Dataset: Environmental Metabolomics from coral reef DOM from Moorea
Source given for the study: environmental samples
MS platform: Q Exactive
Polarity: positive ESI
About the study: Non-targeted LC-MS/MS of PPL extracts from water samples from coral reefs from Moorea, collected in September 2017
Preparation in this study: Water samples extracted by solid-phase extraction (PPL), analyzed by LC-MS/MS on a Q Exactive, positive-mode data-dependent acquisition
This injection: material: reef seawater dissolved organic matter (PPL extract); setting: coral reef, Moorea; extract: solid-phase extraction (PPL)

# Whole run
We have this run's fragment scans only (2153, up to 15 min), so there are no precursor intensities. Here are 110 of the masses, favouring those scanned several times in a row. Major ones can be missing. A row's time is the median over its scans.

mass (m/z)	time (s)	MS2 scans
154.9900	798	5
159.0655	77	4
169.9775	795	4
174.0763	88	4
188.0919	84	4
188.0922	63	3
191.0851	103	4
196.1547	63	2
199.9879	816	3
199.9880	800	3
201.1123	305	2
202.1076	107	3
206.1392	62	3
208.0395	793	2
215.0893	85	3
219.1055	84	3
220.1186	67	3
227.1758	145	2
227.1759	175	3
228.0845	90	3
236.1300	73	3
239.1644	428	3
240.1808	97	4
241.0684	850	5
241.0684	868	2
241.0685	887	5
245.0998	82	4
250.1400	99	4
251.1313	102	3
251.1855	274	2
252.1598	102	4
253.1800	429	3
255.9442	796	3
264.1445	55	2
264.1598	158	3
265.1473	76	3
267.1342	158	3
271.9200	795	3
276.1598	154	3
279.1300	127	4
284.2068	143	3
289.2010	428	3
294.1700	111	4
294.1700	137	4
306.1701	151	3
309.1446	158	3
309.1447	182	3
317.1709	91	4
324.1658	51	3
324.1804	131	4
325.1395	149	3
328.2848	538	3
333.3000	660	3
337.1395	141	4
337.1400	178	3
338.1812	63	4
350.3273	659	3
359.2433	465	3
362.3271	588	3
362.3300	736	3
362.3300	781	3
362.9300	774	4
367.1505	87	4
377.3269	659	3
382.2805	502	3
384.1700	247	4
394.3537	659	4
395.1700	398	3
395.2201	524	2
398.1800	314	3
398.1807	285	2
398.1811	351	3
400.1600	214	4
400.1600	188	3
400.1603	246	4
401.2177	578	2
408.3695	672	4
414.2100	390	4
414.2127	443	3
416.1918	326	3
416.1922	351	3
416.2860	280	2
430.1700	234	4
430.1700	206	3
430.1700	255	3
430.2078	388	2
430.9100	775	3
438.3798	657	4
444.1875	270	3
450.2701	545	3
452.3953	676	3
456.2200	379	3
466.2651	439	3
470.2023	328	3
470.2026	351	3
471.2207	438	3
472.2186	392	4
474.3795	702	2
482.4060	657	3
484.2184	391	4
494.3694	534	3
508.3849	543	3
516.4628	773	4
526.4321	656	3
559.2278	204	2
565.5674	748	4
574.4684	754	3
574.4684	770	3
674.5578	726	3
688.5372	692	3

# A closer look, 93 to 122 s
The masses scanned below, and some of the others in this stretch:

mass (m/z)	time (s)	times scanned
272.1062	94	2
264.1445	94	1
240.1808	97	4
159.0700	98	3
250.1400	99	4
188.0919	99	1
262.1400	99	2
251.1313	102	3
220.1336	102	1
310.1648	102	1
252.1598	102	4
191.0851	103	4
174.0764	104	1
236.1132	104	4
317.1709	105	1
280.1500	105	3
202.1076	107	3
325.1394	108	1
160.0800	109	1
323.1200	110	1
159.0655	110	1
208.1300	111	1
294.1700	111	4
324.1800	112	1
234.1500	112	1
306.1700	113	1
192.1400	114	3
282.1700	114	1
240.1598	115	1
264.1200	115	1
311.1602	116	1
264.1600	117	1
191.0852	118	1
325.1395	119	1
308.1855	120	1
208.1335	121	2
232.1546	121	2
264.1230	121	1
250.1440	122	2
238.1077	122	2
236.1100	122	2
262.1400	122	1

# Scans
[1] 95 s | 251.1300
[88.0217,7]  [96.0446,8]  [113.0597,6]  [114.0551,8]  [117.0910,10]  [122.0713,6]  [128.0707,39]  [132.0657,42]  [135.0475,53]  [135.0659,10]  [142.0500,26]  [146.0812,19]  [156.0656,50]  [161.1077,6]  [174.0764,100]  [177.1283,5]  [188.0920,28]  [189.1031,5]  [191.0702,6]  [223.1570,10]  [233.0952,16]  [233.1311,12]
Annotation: By mass alone: 161.1077 C10H13N2+, 117.0910 C6H13O2+.

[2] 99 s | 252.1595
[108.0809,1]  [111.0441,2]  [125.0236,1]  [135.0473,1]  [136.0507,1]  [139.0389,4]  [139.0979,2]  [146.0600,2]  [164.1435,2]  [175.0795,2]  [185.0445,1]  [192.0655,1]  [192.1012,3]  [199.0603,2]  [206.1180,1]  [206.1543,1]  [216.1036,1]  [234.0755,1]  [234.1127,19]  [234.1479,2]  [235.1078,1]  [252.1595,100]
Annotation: Tentative composition C14H22NO3+. This ion alone may not settle the call.

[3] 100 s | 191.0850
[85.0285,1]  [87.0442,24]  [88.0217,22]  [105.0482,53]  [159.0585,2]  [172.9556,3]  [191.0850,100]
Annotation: Ion C7H15N2O2S+, likely [M+H]+ of C7H14N2O2S; structure open.
Peak formulas, by exact mass: m/z 87.0442 C4H7O2+; m/z 88.0217 C3H6NS+; m/z 105.0482 C3H9N2S+; m/z 159.0585 C6H11N2OS+; m/z 191.0850 precursor

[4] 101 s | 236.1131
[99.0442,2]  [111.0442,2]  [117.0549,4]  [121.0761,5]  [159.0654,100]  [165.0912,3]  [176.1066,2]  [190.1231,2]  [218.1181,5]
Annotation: [M+NH4]+ of C9H14O6, probably triacetin, CC(=O)OCC(COC(C)=O)OC(C)=O.
Structure candidates for C9H14O6 [M+NH4]+, most likely first: 0.81 triacetin, CC(=O)OCC(COC(C)=O)OC(C)=O; 0.04 1,1-diacetyloxypropan-2-yl acetate, CC(=O)OC(C)C(OC(C)=O)OC(C)=O; 0.15 something else
Peak formulas, by exact mass: m/z 159.0654 C7H11O4+

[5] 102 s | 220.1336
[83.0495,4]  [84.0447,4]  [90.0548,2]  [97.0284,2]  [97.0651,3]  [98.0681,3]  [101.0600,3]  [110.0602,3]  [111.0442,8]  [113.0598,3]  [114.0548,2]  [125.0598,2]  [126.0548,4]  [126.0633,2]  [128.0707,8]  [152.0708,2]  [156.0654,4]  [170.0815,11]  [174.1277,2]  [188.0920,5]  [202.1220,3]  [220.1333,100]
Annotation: Ion C13H18NO2+, likely [M+H]+ of C13H17NO2; structure open.
Peak formulas, by exact mass: m/z 83.0495 C5H7O+; m/z 84.0447 C4H6NO+; m/z 90.0548 C3H8NO2+; m/z 97.0284 C5H5O2+; m/z 97.0651 C6H9O+; m/z 101.0600 C5H9O2+; m/z 110.0602 C6H8NO+; m/z 111.0442 C6H7O2+; m/z 113.0598 C6H9O2+; m/z 114.0548 C5H8NO2+; m/z 125.0598 C7H9O2+; m/z 126.0548 C6H8NO2+; m/z 128.0707 C6H10NO2+; m/z 152.0708 C8H10NO2+; m/z 174.1277 C12H16N+; m/z 202.1220 C13H16NO+; m/z 220.1333 precursor

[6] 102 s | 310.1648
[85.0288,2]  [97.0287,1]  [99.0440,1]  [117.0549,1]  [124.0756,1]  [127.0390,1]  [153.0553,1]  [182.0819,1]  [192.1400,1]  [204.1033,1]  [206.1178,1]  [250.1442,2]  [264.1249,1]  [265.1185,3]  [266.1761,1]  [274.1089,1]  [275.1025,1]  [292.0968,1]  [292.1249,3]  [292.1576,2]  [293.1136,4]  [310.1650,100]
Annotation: Tentative composition C16H24NO5+. This ion alone may not settle the call.

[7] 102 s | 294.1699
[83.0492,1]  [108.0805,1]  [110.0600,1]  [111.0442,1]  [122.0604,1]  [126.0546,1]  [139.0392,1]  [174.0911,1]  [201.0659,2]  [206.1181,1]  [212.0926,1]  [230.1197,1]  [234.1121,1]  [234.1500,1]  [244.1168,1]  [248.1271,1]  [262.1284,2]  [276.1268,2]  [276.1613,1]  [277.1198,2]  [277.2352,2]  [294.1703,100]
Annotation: Composition C16H24NO4+; not identified further. A better scan would help confirm this.

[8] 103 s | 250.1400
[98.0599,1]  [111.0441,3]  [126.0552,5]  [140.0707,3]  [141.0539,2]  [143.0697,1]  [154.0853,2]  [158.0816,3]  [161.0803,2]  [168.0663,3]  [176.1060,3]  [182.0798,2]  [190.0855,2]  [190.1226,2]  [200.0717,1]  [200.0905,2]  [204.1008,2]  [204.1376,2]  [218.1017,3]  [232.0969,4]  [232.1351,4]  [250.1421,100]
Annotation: By mass alone: 158.0816 C7H12NO3+, 140.0707 C7H10NO2+, 126.0552 C6H8NO2+, 111.0441 C6H7O2+, 98.0599 C5H8NO+.

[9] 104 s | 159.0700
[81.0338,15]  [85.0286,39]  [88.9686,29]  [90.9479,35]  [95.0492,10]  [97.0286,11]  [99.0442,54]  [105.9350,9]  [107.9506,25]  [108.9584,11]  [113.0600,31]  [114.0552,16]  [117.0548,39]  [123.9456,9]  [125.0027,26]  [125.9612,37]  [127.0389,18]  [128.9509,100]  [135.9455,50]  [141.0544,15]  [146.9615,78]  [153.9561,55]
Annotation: Reads as inorganic or metal-containing ion. A better scan would help confirm this.

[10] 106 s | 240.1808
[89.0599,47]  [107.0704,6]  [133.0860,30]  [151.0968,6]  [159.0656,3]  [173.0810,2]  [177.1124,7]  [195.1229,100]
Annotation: [M+NH4]+ of C10H22O5, probably 3,6,9,12-Tetraoxatetradecan-1-ol, CCOCCOCCOCCOCCO. Likely class: Organooxygen compounds.
Structure candidates for C10H22O5 [M+NH4]+, most likely first: 0.72 3,6,9,12-Tetraoxatetradecan-1-ol, CCOCCOCCOCCOCCO; 0.28 something else
Peak formulas, by exact mass: m/z 89.0599 C4H9O2+; m/z 107.0704 C4H11O3+ (piece *OCCOCCO); m/z 151.0968 C6H15O4+ (piece *OCCOCCOCCO); m/z 177.1124 C8H17O4+; m/z 195.1229 C8H19O5+

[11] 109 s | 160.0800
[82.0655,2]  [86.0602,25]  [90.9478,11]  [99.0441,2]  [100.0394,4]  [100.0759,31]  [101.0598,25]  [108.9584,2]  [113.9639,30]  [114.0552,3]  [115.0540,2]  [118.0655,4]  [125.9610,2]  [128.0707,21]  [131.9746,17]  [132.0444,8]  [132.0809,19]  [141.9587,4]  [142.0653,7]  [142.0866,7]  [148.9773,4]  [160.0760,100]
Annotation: By mass alone: 100.0759 C5H10NO+, 86.0602 C4H8NO+, 82.0655 C5H8N+.

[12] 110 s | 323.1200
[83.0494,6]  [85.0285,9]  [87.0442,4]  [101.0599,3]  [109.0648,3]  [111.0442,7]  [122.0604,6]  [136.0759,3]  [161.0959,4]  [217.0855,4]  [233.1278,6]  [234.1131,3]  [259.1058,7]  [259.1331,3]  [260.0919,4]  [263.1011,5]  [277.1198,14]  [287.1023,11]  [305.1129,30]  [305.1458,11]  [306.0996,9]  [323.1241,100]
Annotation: By mass alone: 136.0759 C8H10NO+, 122.0604 C7H8NO+, 111.0442 C6H7O2+, 109.0648 C7H9O+, 101.0599 C5H9O2+, 87.0442 C4H7O2+, 85.0285 C4H5O2+, 83.0494 C5H7O+.

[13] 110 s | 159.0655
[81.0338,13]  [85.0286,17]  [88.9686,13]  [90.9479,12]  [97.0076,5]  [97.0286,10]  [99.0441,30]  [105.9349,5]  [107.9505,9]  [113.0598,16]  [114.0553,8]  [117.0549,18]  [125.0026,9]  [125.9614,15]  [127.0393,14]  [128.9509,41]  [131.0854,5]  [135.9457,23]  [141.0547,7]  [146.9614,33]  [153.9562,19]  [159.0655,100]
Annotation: Composition C7H11O4+; not identified further. Possibly formed in the source.

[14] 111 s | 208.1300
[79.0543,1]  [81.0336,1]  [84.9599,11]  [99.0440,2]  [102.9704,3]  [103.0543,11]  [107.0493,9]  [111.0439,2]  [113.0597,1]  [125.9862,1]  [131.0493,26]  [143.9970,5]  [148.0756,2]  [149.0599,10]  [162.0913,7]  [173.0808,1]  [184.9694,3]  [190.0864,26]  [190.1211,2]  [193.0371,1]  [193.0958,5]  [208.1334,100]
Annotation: By mass alone: 113.0597 C6H9O2+, 99.0440 C5H7O2+.

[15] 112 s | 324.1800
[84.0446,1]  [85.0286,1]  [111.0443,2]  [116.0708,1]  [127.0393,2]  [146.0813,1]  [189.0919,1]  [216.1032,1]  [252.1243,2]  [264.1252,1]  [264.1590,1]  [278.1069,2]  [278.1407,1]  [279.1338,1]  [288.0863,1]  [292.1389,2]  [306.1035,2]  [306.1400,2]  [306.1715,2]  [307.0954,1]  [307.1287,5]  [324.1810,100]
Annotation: Tentative composition C17H26NO5+. A better scan would help confirm this.

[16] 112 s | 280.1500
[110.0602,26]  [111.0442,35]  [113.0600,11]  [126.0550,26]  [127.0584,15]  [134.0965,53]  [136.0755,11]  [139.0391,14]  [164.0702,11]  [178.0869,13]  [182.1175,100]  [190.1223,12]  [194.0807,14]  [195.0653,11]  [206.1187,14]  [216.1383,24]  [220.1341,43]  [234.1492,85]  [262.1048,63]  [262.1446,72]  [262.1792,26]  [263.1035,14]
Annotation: By mass alone: 113.0600 C6H9O2+.

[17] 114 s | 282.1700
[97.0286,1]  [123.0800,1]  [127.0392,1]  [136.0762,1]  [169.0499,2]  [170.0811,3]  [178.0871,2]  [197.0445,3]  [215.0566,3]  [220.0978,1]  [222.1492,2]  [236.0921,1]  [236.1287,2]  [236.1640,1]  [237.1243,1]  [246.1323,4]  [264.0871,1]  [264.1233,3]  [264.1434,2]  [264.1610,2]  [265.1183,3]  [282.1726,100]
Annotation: Mass differences fit CH2O2 to 236.1640, C2H6O to 236.1287, C2H4O2 to 222.1492. By mass alone: 169.0499 C8H9O4+, 136.0762 C8H10NO+, 127.0392 C6H7O3+, 97.0286 C5H5O2+. Often a marker: 136.0762 (tyrosine immonium); isomers are possible.

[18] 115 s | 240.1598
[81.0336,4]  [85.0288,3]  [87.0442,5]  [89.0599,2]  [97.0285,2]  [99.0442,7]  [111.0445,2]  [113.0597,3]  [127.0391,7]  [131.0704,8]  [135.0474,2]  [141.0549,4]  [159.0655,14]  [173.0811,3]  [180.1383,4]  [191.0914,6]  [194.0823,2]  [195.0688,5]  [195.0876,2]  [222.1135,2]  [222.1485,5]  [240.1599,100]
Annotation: Composition C13H22NO3+; not identified further.
Peak formulas, by exact mass: m/z 81.0336 C5H5O+; m/z 85.0288 C4H5O2+; m/z 87.0442 C4H7O2+; m/z 97.0285 C5H5O2+; m/z 99.0442 C5H7O2+; m/z 111.0445 C6H7O2+; m/z 113.0597 C6H9O2+; m/z 127.0391 C6H7O3+; m/z 131.0704 C6H11O3+; m/z 141.0549 C7H9O3+; m/z 180.1383 C11H18NO+; m/z 222.1485 C13H20NO2+; m/z 240.1599 precursor

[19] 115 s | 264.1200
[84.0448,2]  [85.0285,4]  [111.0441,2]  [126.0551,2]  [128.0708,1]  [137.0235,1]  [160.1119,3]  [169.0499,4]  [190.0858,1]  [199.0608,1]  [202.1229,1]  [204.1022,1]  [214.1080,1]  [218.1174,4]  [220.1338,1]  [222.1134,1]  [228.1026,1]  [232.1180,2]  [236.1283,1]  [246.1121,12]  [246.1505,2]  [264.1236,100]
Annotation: By mass alone: 169.0499 C8H9O4+, 128.0708 C6H10NO2+, 126.0551 C6H8NO2+, 111.0441 C6H7O2+, 85.0285 C4H5O2+, 84.0448 C4H6NO+.

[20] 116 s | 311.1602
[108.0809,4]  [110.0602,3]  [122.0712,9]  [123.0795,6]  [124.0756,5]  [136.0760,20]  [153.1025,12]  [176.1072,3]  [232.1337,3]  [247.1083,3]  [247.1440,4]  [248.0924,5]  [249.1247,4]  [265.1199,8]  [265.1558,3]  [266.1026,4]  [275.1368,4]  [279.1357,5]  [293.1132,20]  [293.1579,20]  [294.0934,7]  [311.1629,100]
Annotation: Reads as metal adduct ion.

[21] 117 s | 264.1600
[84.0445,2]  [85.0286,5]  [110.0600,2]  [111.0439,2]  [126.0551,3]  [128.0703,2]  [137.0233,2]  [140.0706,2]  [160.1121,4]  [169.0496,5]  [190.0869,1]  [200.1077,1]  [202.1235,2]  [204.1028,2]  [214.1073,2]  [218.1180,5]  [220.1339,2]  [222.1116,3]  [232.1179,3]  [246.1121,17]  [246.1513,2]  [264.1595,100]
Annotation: Tentative composition C15H22NO3+.

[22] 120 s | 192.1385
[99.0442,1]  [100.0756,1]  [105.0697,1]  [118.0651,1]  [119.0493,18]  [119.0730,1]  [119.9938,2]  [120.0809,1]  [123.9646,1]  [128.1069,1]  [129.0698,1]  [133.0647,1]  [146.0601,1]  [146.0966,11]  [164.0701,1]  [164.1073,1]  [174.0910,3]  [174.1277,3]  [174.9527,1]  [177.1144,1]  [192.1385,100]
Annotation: [M+H]+ of C12H17NO, probably DEET, CCN(CC)C(=O)c1cccc(C)c1. Likely class: Benzene and substituted derivatives.
Structure candidates for C12H17NO [M+H]+, most likely first: 0.77 DEET, CCN(CC)C(=O)c1cccc(C)c1; 0.23 something else
Peak formulas, by exact mass: m/z 100.0756 C5H10NO+ (piece *C(=O)N(CC)CC); m/z 105.0697 C8H9+; m/z 118.0651 C8H8N+; m/z 119.0493 C8H7O+ (piece *C(=O)c1cccc(C)c1); m/z 120.0809 C8H10N+; m/z 133.0647 C9H9O+; m/z 146.0966 C10H12N+; m/z 164.1073 C10H14NO+; m/z 174.1277 C12H16N+; m/z 192.1385 precursor

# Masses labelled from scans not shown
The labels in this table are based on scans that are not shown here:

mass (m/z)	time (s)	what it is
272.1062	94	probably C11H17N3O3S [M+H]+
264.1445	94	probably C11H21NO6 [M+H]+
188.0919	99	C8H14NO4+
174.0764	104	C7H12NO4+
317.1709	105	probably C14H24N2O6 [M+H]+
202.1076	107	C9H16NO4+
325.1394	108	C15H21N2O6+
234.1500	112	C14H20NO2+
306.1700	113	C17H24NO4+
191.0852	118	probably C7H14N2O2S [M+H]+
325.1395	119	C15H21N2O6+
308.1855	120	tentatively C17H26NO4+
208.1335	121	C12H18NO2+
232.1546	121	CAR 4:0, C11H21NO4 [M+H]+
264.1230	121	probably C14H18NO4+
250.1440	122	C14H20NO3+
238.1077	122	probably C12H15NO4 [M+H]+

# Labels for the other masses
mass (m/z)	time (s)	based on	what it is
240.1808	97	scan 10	likely 3,6,9,12-Tetraoxatetradecan-1-ol, C10H22O5 [M+NH4]+, usually a lab contaminant
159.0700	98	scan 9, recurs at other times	probably an inorganic or metal-containing ion (perhaps background, or a peak's tail)
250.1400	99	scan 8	no label
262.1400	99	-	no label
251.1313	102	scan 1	no label
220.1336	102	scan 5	probably C13H17NO2 [M+H]+
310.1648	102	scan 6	tentatively C16H24NO5+
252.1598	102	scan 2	tentatively C14H22NO3+
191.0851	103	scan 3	probably C7H14N2O2S [M+H]+
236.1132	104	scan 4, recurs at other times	likely triacetin, C9H14O6 [M+NH4]+ (perhaps background, or a peak's tail)
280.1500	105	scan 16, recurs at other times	no label (perhaps background, or a peak's tail)
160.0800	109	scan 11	no label
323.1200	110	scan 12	no label
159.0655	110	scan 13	probably C7H11O4+
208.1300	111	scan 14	no label
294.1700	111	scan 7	probably C16H24NO4+
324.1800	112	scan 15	tentatively C17H26NO5+
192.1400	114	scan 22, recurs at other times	likely DEET, C12H17NO [M+H]+ (perhaps background, or a peak's tail)
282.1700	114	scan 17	no label
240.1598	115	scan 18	C13H22NO3+
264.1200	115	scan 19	no label
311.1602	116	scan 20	probably a metal adduct ion
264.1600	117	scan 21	tentatively C15H22NO3+
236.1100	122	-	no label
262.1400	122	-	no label